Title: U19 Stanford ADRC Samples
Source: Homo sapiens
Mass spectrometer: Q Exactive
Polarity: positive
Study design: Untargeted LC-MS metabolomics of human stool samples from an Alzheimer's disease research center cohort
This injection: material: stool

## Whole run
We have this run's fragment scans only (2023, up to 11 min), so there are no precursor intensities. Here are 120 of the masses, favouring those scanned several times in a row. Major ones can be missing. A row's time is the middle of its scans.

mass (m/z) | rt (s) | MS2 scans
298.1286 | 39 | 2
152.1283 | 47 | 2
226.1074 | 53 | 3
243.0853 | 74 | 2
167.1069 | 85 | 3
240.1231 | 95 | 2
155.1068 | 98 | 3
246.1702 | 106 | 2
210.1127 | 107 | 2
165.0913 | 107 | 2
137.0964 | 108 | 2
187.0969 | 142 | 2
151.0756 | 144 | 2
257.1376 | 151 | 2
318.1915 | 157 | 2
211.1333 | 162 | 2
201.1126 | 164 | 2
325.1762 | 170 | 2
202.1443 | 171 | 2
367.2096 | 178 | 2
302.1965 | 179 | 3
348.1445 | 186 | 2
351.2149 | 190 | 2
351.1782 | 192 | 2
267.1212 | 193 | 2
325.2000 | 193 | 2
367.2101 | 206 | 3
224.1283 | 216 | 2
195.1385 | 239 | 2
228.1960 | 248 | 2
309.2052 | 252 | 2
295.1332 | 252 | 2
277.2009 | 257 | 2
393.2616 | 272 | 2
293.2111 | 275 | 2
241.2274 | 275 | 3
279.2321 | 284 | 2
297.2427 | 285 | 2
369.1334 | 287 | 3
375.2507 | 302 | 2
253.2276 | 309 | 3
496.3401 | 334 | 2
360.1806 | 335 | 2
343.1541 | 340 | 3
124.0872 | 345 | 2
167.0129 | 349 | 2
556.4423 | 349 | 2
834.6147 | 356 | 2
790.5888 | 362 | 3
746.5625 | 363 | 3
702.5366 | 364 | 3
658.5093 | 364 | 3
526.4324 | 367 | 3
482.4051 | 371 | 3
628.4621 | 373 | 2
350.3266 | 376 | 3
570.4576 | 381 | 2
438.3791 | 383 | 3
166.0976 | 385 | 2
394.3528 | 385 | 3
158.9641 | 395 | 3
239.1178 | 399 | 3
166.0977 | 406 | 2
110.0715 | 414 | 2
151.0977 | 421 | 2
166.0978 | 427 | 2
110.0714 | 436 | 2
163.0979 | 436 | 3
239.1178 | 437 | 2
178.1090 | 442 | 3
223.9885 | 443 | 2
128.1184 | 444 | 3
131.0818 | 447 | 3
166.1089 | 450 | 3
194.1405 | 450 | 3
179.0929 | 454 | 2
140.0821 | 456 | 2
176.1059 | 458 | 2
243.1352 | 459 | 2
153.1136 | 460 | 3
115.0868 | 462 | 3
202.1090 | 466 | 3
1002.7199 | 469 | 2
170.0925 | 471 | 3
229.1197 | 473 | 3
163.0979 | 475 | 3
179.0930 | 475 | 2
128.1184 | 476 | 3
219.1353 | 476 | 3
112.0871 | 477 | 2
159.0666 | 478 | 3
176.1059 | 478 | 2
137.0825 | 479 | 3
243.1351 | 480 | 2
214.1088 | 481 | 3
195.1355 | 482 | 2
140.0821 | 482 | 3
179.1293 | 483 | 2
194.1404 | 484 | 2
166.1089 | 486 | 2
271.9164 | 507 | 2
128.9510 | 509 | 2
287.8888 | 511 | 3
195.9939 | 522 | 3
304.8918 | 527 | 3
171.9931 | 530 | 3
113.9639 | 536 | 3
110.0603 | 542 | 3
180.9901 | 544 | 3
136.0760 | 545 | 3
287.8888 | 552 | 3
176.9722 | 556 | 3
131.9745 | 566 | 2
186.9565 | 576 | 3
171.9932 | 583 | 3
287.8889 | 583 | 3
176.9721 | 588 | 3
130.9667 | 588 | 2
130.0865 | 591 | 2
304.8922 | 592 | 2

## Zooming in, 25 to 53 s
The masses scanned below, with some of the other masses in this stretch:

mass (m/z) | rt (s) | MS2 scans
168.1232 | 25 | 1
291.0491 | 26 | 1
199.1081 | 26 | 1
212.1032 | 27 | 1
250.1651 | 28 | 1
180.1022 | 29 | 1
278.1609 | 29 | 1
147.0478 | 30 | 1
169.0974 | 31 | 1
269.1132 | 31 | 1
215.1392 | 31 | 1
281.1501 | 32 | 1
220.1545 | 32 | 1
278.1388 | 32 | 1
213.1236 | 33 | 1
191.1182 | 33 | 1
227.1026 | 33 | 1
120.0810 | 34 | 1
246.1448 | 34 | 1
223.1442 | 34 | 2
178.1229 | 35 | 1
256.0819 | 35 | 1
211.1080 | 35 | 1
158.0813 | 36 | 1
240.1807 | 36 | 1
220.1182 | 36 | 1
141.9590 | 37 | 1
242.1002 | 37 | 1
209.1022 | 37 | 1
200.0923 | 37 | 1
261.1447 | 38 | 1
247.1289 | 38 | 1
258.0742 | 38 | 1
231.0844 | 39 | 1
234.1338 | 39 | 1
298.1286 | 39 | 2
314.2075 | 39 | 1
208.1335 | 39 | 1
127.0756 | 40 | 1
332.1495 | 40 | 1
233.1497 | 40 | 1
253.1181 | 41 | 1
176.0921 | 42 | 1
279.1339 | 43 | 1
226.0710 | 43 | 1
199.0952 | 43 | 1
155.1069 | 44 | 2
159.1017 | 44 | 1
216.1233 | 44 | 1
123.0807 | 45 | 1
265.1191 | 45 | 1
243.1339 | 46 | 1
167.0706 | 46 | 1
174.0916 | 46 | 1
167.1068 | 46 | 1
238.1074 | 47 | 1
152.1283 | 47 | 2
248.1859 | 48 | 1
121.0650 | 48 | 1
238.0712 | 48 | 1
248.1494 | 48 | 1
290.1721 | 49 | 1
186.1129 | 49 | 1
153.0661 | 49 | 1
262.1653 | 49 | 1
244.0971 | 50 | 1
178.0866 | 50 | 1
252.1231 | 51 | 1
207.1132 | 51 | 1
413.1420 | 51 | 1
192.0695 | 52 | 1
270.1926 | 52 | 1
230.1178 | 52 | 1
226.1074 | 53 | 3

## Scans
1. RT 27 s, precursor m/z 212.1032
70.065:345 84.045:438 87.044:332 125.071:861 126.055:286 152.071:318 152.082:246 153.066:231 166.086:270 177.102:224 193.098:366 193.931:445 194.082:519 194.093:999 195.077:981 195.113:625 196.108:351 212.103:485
Ion formula C9H14N3O3+; adduct and structure open. Confidence 1.00.
Annotated peaks:
  212.103 = C9H14N3O3+ (precursor)
  195.077 = C9H11N2O3+ (NH3 lost)
  194.093 = C9H12N3O2+ (H2O lost)
  153.066 = C7H9N2O2+ (C2H5NO lost)
  152.082 = C7H10N3O+ (C2H4O2 lost)
  152.071 = C8H10NO2+ (CH4N2O lost)
  126.055 = C6H8NO2+ (C3H6N2O lost)
  125.071 = C6H9N2O+ (C3H5NO2 lost)
  87.044 = C4H7O2+
  84.045 = C4H6NO+
  70.065 = C4H8N+

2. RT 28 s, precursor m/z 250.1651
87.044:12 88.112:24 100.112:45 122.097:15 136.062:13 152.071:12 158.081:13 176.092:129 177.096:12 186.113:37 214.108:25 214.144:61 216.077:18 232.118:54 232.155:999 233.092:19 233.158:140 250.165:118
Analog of *NC(C=O)C(O)C(O)C(O)CO with * = one 10:1 alkyl chain; mass difference -68.0626, -C5H8. (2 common, 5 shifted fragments) Ion C11H24NO5+, neutral C11H23NO5. The formula is firmer than the structure.
Annotated peaks:
  250.165 = C11H24NO5+ (precursor)
  232.155 = C11H22NO4+ (H2O lost)
  214.144 = C11H20NO3+ (2 H2O lost)
  176.092 = C7H14NO4+ (C4H10O lost)
  100.112 = C6H14N+
  88.112 = C5H14N+

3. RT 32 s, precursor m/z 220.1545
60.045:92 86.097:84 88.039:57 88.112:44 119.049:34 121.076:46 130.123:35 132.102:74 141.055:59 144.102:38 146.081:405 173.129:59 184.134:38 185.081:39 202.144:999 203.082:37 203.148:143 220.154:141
Ion C10H22NO4+, likely [M+H]+ of C10H21NO4; structure open. Confidence 0.95.
Candidates for C10H21NO4 [M+H]+, with the chance of each:
  Miglustat, CCCCN1CC(O)C(O)C(O)C1CO: 0.11
  none of these: 0.89
Annotated peaks:
  220.154 = C10H22NO4+ (precursor)
  202.144 = C10H20NO3+ (H2O lost)
  146.081 = C6H12NO3+ (C4H10O lost)
  132.102 = C6H14NO2+ (C4H8O2 lost)
  88.112 = C5H14N+
  88.039 = C3H6NO2+
  86.097 = C5H12N+
  60.045 = C2H6NO+

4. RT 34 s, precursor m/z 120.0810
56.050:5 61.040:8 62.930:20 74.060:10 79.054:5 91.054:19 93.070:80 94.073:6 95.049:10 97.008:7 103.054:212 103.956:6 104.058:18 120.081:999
Ion formula C8H10N+; adduct and structure open. Confidence 1.00.
Annotated peaks:
  120.081 = C8H10N+ (precursor)
  103.054 = C8H7+ (NH3 lost)
  93.070 = C7H9+ (HCN lost)
  91.054 = C7H7+ (CH3N lost)

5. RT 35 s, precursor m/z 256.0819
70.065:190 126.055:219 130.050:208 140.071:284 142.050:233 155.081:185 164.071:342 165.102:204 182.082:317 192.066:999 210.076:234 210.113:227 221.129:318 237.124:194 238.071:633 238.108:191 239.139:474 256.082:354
Ion C11H14NO6+, likely [M+H]+ of C11H13NO6; structure open. Confidence 0.94. Class: Carboxylic acids and derivatives.
Candidates for C11H13NO6 [M+H]+, with the chance of each:
  2-(3,4-dimethyl-2,5-dioxopyrrol-1-yl)pentanedioic acid, CC1=C(C)C(=O)N(C(CCC(=O)O)C(=O)O)C1=O: 0.11
  none of these: 0.89
Annotated peaks:
  256.082 = C11H14NO6+ (precursor)
  238.071 = C11H12NO5+ (H2O lost)
  210.076 = C10H12NO4+ (CH2O2 lost)
  192.066 = C10H10NO3+ (CH2O2 + H2O lost)
  182.082 = C9H12NO3+ (C2H2O3 lost)
  164.071 = C9H10NO2+ (C2H4O4 lost)
  142.050 = C6H8NO3+
  140.071 = C7H10NO2+
  130.050 = C5H8NO3+
  126.055 = C6H8NO2+
  70.065 = C4H8N+

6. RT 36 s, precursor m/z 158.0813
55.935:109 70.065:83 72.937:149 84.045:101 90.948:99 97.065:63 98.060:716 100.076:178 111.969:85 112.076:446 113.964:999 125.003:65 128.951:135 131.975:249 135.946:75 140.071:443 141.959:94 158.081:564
Ion C7H12NO3+, likely [M+H]+ of C7H11NO3; structure open. Confidence 0.78.
Candidates for C7H11NO3 [M+H]+, with the chance of each:
  N-acetylproline, CC(=O)N1CCCC1C(=O)O: 0.14
  none of these: 0.86
Annotated peaks:
  158.081 = C7H12NO3+ (precursor)
  140.071 = C7H10NO2+ (H2O lost)
  112.076 = C6H10NO+ (CH2O2 lost)
  100.076 = C5H10NO+ (C2H2O2 lost)
  98.060 = C5H8NO+ (C2H4O2 lost)
  97.065 = C6H9O+ (CH3NO2 lost)
  84.045 = C4H6NO+ (C3H6O2 lost)
  70.065 = C4H8N+ (C3H4O3 lost)

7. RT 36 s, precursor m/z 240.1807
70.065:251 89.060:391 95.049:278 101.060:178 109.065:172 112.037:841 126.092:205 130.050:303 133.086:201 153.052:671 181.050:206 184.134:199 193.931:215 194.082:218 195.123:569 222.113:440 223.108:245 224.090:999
Ion formula C10H26NO5+; adduct and structure open. This scan alone may not settle the call.

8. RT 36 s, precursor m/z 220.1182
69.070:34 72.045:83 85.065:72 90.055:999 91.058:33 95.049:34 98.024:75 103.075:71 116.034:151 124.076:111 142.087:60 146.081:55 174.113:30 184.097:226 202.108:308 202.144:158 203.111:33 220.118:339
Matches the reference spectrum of pantothenic acid. Formula C9H17NO5, ion [M+H]+, structure CC(C)(CO)C(O)C(=O)NCCC(=O)O. Belongs to Organooxygen compounds.
Annotated peaks:
  220.118 = C9H18NO5+ (precursor)
  202.108 = C9H16NO4+ (H2O lost)
  184.097 = C9H14NO3+ (2 H2O lost)
  174.113 = C8H16NO3+ (CH2O2 lost)
  142.087 = C7H12NO2+ (C2H6O3 lost)
  124.076 = C7H10NO+
  116.034 = C4H6NO3+ from *C(=O)NCCC(=O)O
  103.075 = C5H11O2+ from *C(O)C(C)(C)CO
  98.024 = C4H4NO2+
  95.049 = C6H7O+
  90.055 = C3H8NO2+
  85.065 = C5H9O+
  72.045 = C3H6NO+
  69.070 = C5H9+

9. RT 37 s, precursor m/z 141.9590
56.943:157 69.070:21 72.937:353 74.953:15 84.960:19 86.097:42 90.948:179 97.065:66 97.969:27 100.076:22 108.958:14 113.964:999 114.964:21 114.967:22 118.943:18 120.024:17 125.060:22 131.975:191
Reads as inorganic or metal-containing ion. Confidence 0.80.

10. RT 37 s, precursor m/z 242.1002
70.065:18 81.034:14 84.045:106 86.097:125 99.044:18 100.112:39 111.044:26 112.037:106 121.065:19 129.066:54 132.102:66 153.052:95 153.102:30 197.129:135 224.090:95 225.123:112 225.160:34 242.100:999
Appears at about the same time as scan 8, and together they fit one molecule, C9H17NO5, as [M+H]+ there and [M+Na]+ here. So this ion is probably C9H17NNaO5+.
Annotated peaks:
  242.100 = C9H17NNaO5+ (precursor)
  224.090 = C9H15NNaO4+ (H2O lost)
  153.052 = C6H10NaO3+ (C3H7NO2 lost)
  132.102 = C6H14NO2+
  121.065 = C8H9O+
  112.037 = C3H7NNaO2+
  111.044 = C6H7O2+
  100.112 = C6H14N+
  99.044 = C5H7O2+
  86.097 = C5H12N+
  84.045 = C4H6NO+
  81.034 = C5H5O+
  70.065 = C4H8N+

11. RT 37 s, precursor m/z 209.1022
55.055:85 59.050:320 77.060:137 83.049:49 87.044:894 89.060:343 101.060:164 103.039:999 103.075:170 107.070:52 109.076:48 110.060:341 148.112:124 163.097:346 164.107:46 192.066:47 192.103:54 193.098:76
Ion formula C8H17O6+; adduct and structure open. Confidence 0.97.
Annotated peaks:
  163.097 = C7H15O4+ (CH2O2 lost)
  107.070 = C4H11O3+
  103.075 = C5H11O2+
  103.039 = C4H7O3+
  101.060 = C5H9O2+
  89.060 = C4H9O2+
  87.044 = C4H7O2+
  83.049 = C5H7O+
  77.060 = C3H9O2+
  59.050 = C3H7O+
  55.055 = C4H7+

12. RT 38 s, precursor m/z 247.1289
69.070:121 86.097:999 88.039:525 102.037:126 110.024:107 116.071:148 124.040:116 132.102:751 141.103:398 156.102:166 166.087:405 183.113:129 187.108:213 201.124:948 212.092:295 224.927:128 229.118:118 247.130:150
Ion C10H19N2O5+, likely [M+H]+ of C10H18N2O5; structure open. Confidence 0.97.
Annotated peaks:
  247.130 = C10H19N2O5+ (precursor)
  229.118 = C10H17N2O4+ (H2O lost)
  212.092 = C10H14NO4+ (H2O + NH3 lost)
  201.124 = C9H17N2O3+ (CH2O2 lost)
  187.108 = C8H15N2O3+ (C2H4O2 lost)
  183.113 = C9H15N2O2+ (CH2O2 + H2O lost)
  166.087 = C9H12NO2+
  156.102 = C8H14NO2+ (C2H5NO3 lost)
  141.103 = C7H13N2O+
  132.102 = C6H14NO2+
  124.040 = C6H6NO2+
  116.071 = C5H10NO2+
  110.024 = C5H4NO2+
  88.039 = C3H6NO2+
  86.097 = C5H12N+
  69.070 = C5H9+

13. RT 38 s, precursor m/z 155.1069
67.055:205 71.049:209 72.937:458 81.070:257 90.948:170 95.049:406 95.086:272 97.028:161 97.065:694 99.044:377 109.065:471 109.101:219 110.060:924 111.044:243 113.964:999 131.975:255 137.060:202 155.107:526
Ion C9H15O2+, likely [M+H]+ of C9H14O2; structure open. Confidence 0.95.
Candidates for C9H14O2 [M+H]+, with the chance of each:
  4-methyloct-3-ene-2,7-dione, CC(=O)C=C(C)CCC(C)=O: 0.06
  3-methyloct-3-ene-2,7-dione, CC(=O)CCC=C(C)C(C)=O: 0.06
  none of these: 0.88
Annotated peaks:
  155.107 = C9H15O2+ (precursor)
  111.044 = C6H7O2+ (C3H8 lost)
  109.101 = C8H13+ (CH2O2 lost)
  109.065 = C7H9O+ (C2H6O lost)
  99.044 = C5H7O2+ (C4H8 lost)
  97.065 = C6H9O+ (C3H6O lost)
  97.028 = C5H5O2+ (C4H10 lost)
  95.086 = C7H11+ (C2H4O2 lost)
  95.049 = C6H7O+ (C3H8O lost)
  81.070 = C6H9+ (C3H6O2 lost)
  71.049 = C4H7O+ (C5H8O lost)
  67.055 = C5H7+ (C4H8O2 lost)

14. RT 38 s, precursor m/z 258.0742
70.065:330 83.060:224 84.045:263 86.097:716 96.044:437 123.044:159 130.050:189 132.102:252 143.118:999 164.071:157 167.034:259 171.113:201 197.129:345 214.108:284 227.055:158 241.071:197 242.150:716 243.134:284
Comes out with scan 8, and the two masses fit one molecule, C9H17NO5, as [M+H]+ there and [M+K]+ here. Going by this scan only: Ion formula probably C12H13NNaO4+. Another ion of the same compound would help confirm this.

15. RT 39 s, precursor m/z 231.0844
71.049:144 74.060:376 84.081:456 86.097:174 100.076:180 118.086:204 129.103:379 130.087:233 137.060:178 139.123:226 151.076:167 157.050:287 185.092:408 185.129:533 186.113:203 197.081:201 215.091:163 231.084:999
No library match. No confident formula. Small ions: 100.076 C5H10NO+, 84.081 C5H10N+, 74.060 C3H8NO+, 71.049 C4H7O+. Often a marker: 84.081 (lysine or pipecolate immonium); isomers are possible.

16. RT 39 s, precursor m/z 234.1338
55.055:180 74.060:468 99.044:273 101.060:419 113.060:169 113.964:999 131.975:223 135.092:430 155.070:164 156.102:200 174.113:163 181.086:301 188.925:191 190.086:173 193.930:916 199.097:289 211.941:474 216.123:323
Ion formula C10H20NO5+; adduct and structure open. Confidence 0.93.
Annotated peaks:
  216.123 = C10H18NO4+ (H2O lost)
  199.097 = C10H15O4+ (H2O + NH3 lost)
  181.086 = C10H13O3+ (2 H2O + NH3 lost)
  174.113 = C8H16NO3+ (C2H4O2 lost)
  156.102 = C8H14NO2+ (C2H6O3 lost)
  155.070 = C8H11O3+
  113.060 = C6H9O2+
  101.060 = C5H9O2+
  99.044 = C5H7O2+
  55.055 = C4H7+

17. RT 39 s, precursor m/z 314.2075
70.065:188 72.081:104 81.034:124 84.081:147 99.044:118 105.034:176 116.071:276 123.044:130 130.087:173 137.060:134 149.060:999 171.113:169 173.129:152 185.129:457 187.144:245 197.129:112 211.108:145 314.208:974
Ion formula probably C15H28N3O4+. Another ion of the same compound would help confirm this. Confidence 0.65.
Annotated peaks:
  314.208 = C15H28N3O4+ (precursor)
  211.108 = C10H15N2O3+
  197.129 = C10H17N2O2+
  187.144 = C9H19N2O2+
  185.129 = C9H17N2O2+
  173.129 = C8H17N2O2+
  171.113 = C8H15N2O2+
  149.060 = C9H9O2+
  137.060 = C8H9O2+
  130.087 = C6H12NO2+
  123.044 = C7H7O2+
  116.071 = C5H10NO2+
  105.034 = C7H5O+
  99.044 = C5H7O2+
  84.081 = C5H10N+
  81.034 = C5H5O+
  72.081 = C4H10N+
  70.065 = C4H8N+

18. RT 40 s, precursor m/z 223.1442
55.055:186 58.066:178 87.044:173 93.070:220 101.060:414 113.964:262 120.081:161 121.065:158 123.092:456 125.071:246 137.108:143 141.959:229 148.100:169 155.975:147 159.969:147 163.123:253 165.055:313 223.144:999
Ion formula probably C12H19N2O2+. Confidence 0.79.
Annotated peaks:
  223.144 = C12H19N2O2+ (precursor)
  163.123 = C10H15N2+ (C2H4O2 lost)
  148.100 = C9H12N2+•
  137.108 = C8H13N2+ (C4H6O2 lost)
  125.071 = C6H9N2O+ (C6H10O lost)
  123.092 = C7H11N2+
  121.065 = C8H9O+
  120.081 = C8H10N+
  101.060 = C5H9O2+
  93.070 = C7H9+
  87.044 = C4H7O2+
  58.066 = C3H8N+
  55.055 = C4H7+

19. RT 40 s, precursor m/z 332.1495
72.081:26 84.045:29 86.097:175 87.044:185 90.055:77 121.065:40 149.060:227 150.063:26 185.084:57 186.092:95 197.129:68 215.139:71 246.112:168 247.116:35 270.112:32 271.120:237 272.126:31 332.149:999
Ion formula probably C18H22NO5+. Confidence 0.81.
Annotated peaks:
  332.149 = C18H22NO5+ (precursor)
  271.120 = C16H17NO3+•
  270.112 = C16H16NO3+ (C2H6O2 lost)
  246.112 = C14H16NO3+ (C4H6O2 lost)
  186.092 = C12H12NO+
  185.084 = C12H11NO+•
  149.060 = C9H9O2+
  121.065 = C8H9O+
  90.055 = C3H8NO2+
  87.044 = C4H7O2+
  86.097 = C5H12N+
  84.045 = C4H6NO+
  72.081 = C4H10N+

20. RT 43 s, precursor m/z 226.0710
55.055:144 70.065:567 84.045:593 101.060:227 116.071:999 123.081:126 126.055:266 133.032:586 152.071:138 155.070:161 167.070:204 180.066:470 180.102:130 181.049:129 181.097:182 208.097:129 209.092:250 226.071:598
Ion formula probably C10H12NO5+. Confidence 0.56.
Annotated peaks:
  226.071 = C10H12NO5+ (precursor)
  181.049 = C9H9O4+ (CH3NO lost)
  180.066 = C9H10NO3+ (CH2O2 lost)
  167.070 = C9H11O3+ (CHNO2 lost)
  155.070 = C8H11O3+ (C2HNO2 lost)
  152.071 = C8H10NO2+ (C2H2O3 lost)
  126.055 = C6H8NO2+
  123.081 = C8H11O+
  101.060 = C5H9O2+
  84.045 = C4H6NO+
  70.065 = C4H8N+
  55.055 = C4H7+

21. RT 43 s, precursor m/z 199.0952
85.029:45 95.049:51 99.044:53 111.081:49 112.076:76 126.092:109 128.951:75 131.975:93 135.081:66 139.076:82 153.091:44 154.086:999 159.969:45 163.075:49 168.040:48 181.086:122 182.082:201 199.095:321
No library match. No confident formula. Small ions: 154.086 C8H12NO2+, 135.081 C9H11O+, 126.092 C7H12NO+, 99.044 C5H7O2+, 95.049 C6H7O+.

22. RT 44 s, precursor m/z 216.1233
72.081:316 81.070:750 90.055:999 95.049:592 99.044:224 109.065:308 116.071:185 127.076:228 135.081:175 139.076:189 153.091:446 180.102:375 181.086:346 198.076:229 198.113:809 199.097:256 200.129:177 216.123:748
Ion C10H18NO4+, likely [M+H]+ of C10H17NO4; structure open. This scan alone may not settle the call. Confidence 0.83.
Annotated peaks:
  216.123 = C10H18NO4+ (precursor)
  199.097 = C10H15O4+ (NH3 lost)
  198.113 = C10H16NO3+ (H2O lost)
  181.086 = C10H13O3+ (H2O + NH3 lost)
  180.102 = C10H14NO2+ (2 H2O lost)
  153.091 = C9H13O2+ (CH5NO2 lost)
  139.076 = C8H11O2+ (C2H7NO2 lost)
  135.081 = C9H11O+
  127.076 = C7H11O2+ (C3H7NO2 lost)
  116.071 = C5H10NO2+
  109.065 = C7H9O+
  99.044 = C5H7O2+
  95.049 = C6H7O+
  90.055 = C3H8NO2+
  81.070 = C6H9+
  72.081 = C4H10N+

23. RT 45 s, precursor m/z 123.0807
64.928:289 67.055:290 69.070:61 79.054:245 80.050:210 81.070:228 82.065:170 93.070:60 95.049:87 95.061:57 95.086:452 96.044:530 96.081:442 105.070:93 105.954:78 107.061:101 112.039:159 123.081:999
Ion formula C8H11O+; adduct and structure open. May be an in-source fragment.

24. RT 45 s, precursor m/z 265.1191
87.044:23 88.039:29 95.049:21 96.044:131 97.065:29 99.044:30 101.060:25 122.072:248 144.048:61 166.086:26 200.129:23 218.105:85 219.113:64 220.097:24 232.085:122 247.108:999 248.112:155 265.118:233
Ion C13H17N2O4+, likely [M+H]+ of C13H16N2O4; structure open. Confidence 0.76.
Candidates for C13H16N2O4 [M+H]+, with the chance of each:
  COc1cc2c(cc1O)NC(O)C1CCCN1C2=O: 0.19
  Cc1c(CO)c2c(n1C)C(=O)C=C(NCCO)C2=O: 0.05
  none of these: 0.76
Annotated peaks:
  265.118 = C13H17N2O4+ (precursor)
  247.108 = C13H15N2O3+ (H2O lost)
  232.085 = C12H12N2O3+•
  219.113 = C12H15N2O2+ (CH2O2 lost)
  96.044 = C5H6NO+

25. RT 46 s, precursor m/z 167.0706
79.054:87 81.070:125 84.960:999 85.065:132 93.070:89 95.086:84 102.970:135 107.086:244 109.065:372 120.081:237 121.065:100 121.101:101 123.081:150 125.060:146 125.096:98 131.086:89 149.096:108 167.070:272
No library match. No confident formula. Mass differences fit C2H2O to 125.060, CO2 to 123.081, C3H2O3 to 81.070. Small ions: 125.060 C7H9O2+, 123.081 C8H11O+, 121.065 C8H9O+, 109.065 C7H9O+, 107.086 C8H11+, 95.086 C7H11+, 93.070 C7H9+, 85.065 C5H9O+, 81.070 C6H9+, 79.054 C6H7+.

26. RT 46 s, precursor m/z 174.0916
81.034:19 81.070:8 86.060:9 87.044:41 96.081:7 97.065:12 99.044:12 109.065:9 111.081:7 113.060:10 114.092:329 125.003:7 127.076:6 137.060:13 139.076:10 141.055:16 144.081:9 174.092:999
Ion formula C11H12NO+; adduct and structure open.

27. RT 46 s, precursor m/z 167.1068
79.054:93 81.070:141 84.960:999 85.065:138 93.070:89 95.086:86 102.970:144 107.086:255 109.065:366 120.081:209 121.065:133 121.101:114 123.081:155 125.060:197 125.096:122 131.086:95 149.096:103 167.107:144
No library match. No confident formula. Mass differences fit C2H2O to 125.096, C3H6 to 125.060, C2H6O to 121.065, C2H4O2 to 107.086. Small ions: 149.096 C10H13O+, 125.096 C8H13O+, 125.060 C7H9O2+, 123.081 C8H11O+, 121.101 C9H13+, 121.065 C8H9O+, 120.081 C8H10N+, 109.065 C7H9O+, 107.086 C8H11+, 95.086 C7H11+, 93.070 C7H9+, 85.065 C5H9O+, 81.070 C6H9+, 79.054 C6H7+. Often a marker: 120.081 (phenylalanine immonium); isomers are possible.

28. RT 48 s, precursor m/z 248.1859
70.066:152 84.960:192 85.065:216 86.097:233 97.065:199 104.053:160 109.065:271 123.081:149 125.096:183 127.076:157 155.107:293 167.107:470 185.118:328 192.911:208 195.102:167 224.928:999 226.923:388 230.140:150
Ion formula probably C12H26NO4+. Confidence 0.60.
Annotated peaks:
  185.118 = C10H17O3+
  167.107 = C10H15O2+
  155.107 = C9H15O2+
  127.076 = C7H11O2+
  125.096 = C8H13O+
  123.081 = C8H11O+
  109.065 = C7H9O+
  97.065 = C6H9O+
  85.065 = C5H9O+

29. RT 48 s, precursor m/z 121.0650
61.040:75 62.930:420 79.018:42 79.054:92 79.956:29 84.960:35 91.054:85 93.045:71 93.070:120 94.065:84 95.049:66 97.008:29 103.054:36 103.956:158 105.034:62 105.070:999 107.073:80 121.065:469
Ion formula C8H9O+; adduct and structure open.

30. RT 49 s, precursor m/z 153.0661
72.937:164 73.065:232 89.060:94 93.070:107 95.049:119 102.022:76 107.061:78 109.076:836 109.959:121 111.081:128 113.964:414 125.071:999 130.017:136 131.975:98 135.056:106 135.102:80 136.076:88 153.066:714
Ion C7H9N2O2+, likely [M+H]+ of C7H8N2O2; structure open. Confidence 0.95.
Candidates for C7H8N2O2 [M+H]+, with the chance of each:
  3,5-diaminobenzoic acid, Nc1cc(N)cc(C(=O)O)c1: 0.18
  5,6-dimethylpyrazine-2-carboxylic acid, Cc1ncc(C(=O)O)nc1C: 0.08
  1-amino-3-prop-2-enylpyrrole-2,5-dione, C=CCC1=CC(=O)N(N)C1=O: 0.05
  none of these: 0.69
Annotated peaks:
  153.066 = C7H9N2O2+ (precursor)
  135.056 = C7H7N2O+ (H2O lost)
  125.071 = C6H9N2O+ (CO lost)
  109.076 = C6H9N2+ (CO2 lost)
  107.061 = C6H7N2+ (CH2O2 lost)
  95.049 = C6H7O+ (CH2N2O lost)

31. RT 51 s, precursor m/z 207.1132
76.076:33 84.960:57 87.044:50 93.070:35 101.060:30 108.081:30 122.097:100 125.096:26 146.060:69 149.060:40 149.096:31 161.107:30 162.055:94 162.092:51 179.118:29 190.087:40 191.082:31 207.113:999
Ion C11H15N2O2+, likely [M+H]+ of C11H14N2O2; structure open. Confidence 0.84.
Annotated peaks:
  207.113 = C11H15N2O2+ (precursor)
  191.082 = C10H11N2O2+ (CH4 lost)
  190.087 = C11H12NO2+ (NH3 lost)
  179.118 = C10H15N2O+ (CO lost)
  162.092 = C10H12NO+ (CH3NO lost)
  162.055 = C9H8NO2+ (C2H7N lost)
  161.107 = C10H13N2+ (CH2O2 lost)
  149.096 = C10H13O+ (CH2N2O lost)
  149.060 = C9H9O2+ (C2H6N2 lost)
  146.060 = C9H8NO+ (C2H7NO lost)
  125.096 = C8H13O+ (C3H2N2O lost)
  122.097 = C8H12N+ (C3H3NO2 lost)
  108.081 = C7H10N+ (C4H5NO2 lost)
  101.060 = C5H9O2+
  93.070 = C7H9+
  87.044 = C4H7O2+
  76.076 = C3H10NO+

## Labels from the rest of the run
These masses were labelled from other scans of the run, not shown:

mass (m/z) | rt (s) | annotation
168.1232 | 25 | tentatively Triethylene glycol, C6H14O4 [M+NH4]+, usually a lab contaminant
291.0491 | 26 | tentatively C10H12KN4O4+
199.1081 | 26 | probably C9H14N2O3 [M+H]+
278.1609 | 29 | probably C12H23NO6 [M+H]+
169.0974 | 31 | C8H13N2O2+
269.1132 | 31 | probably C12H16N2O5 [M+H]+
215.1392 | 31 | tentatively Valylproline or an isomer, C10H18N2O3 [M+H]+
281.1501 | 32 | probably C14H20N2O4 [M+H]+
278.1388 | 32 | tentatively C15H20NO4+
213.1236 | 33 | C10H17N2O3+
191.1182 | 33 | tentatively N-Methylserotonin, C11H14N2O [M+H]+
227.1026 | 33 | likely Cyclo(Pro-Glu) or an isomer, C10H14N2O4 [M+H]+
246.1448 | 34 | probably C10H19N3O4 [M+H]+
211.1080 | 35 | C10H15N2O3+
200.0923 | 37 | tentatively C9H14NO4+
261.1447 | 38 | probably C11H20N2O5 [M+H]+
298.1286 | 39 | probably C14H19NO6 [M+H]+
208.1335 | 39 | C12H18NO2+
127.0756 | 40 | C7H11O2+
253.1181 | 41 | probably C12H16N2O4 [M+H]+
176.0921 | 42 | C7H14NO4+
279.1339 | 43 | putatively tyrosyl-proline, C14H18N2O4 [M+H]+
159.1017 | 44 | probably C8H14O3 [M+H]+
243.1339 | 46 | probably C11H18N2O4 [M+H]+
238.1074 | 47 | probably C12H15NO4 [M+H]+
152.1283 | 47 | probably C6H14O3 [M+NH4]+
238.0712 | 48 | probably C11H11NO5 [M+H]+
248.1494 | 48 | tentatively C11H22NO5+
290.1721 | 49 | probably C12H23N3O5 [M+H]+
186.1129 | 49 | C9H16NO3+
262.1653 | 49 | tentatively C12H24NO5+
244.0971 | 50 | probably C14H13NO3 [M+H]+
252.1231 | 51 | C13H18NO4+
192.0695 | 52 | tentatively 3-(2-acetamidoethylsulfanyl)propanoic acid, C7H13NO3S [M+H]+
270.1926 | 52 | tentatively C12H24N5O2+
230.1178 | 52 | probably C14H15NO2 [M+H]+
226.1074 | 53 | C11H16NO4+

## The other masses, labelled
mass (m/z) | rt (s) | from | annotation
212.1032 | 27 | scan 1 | C9H14N3O3+
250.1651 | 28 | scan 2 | C11H24NO5+
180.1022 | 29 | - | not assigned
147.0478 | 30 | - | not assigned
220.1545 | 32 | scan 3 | probably C10H21NO4 [M+H]+
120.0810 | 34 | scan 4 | C8H10N+
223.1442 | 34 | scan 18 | tentatively C12H19N2O2+
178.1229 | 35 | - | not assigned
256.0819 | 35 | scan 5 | probably C11H13NO6 [M+H]+
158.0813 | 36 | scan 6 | probably C7H11NO3 [M+H]+
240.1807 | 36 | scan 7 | probably C10H26NO5+
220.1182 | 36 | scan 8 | putatively pantothenic acid, C9H17NO5 [M+H]+
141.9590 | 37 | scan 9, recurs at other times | probably an inorganic or metal-containing ion (perhaps background, or a peak's tail)
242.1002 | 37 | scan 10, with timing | probably [M+Na]+ of the molecule that gives 220.1182 (putatively pantothenic acid)
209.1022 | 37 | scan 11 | C8H17O6+
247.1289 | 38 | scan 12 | probably C10H18N2O5 [M+H]+
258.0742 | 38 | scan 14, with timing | tentatively C12H13NNaO4+, though it may just be [M+K]+ of the molecule that gives 220.1182 (putatively pantothenic acid)
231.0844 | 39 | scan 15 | not assigned
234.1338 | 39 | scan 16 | C10H20NO5+
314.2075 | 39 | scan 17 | tentatively C15H28N3O4+
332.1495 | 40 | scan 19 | tentatively C18H22NO5+
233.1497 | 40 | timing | probably [M+NH4]+ of the molecule that gives 216.1233 (C10H17NO4)
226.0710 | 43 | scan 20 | tentatively C10H12NO5+
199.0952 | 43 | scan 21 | not assigned
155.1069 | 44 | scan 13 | probably C9H14O2 [M+H]+
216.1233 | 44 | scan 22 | probably C10H17NO4 [M+H]+
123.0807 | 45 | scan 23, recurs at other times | probably C8H11O+ (perhaps background, or a peak's tail)
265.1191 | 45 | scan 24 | probably C13H16N2O4 [M+H]+
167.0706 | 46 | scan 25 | not assigned
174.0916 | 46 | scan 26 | probably C11H12NO+
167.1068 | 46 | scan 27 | not assigned
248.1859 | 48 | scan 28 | tentatively C12H26NO4+
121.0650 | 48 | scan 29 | probably C8H9O+
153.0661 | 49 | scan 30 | probably C7H8N2O2 [M+H]+
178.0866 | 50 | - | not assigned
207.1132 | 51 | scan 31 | probably C11H14N2O2 [M+H]+
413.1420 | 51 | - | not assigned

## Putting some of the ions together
- At 36 s, 2 masses probably come from one molecule, putatively pantothenic acid (C9H17NO5): 220.1182 [M+H]+ and 242.1002 [M+Na]+.
- At 44 s, 2 masses probably come from one molecule, C10H17NO4: 216.1233 [M+H]+ and 233.1497 [M+NH4]+.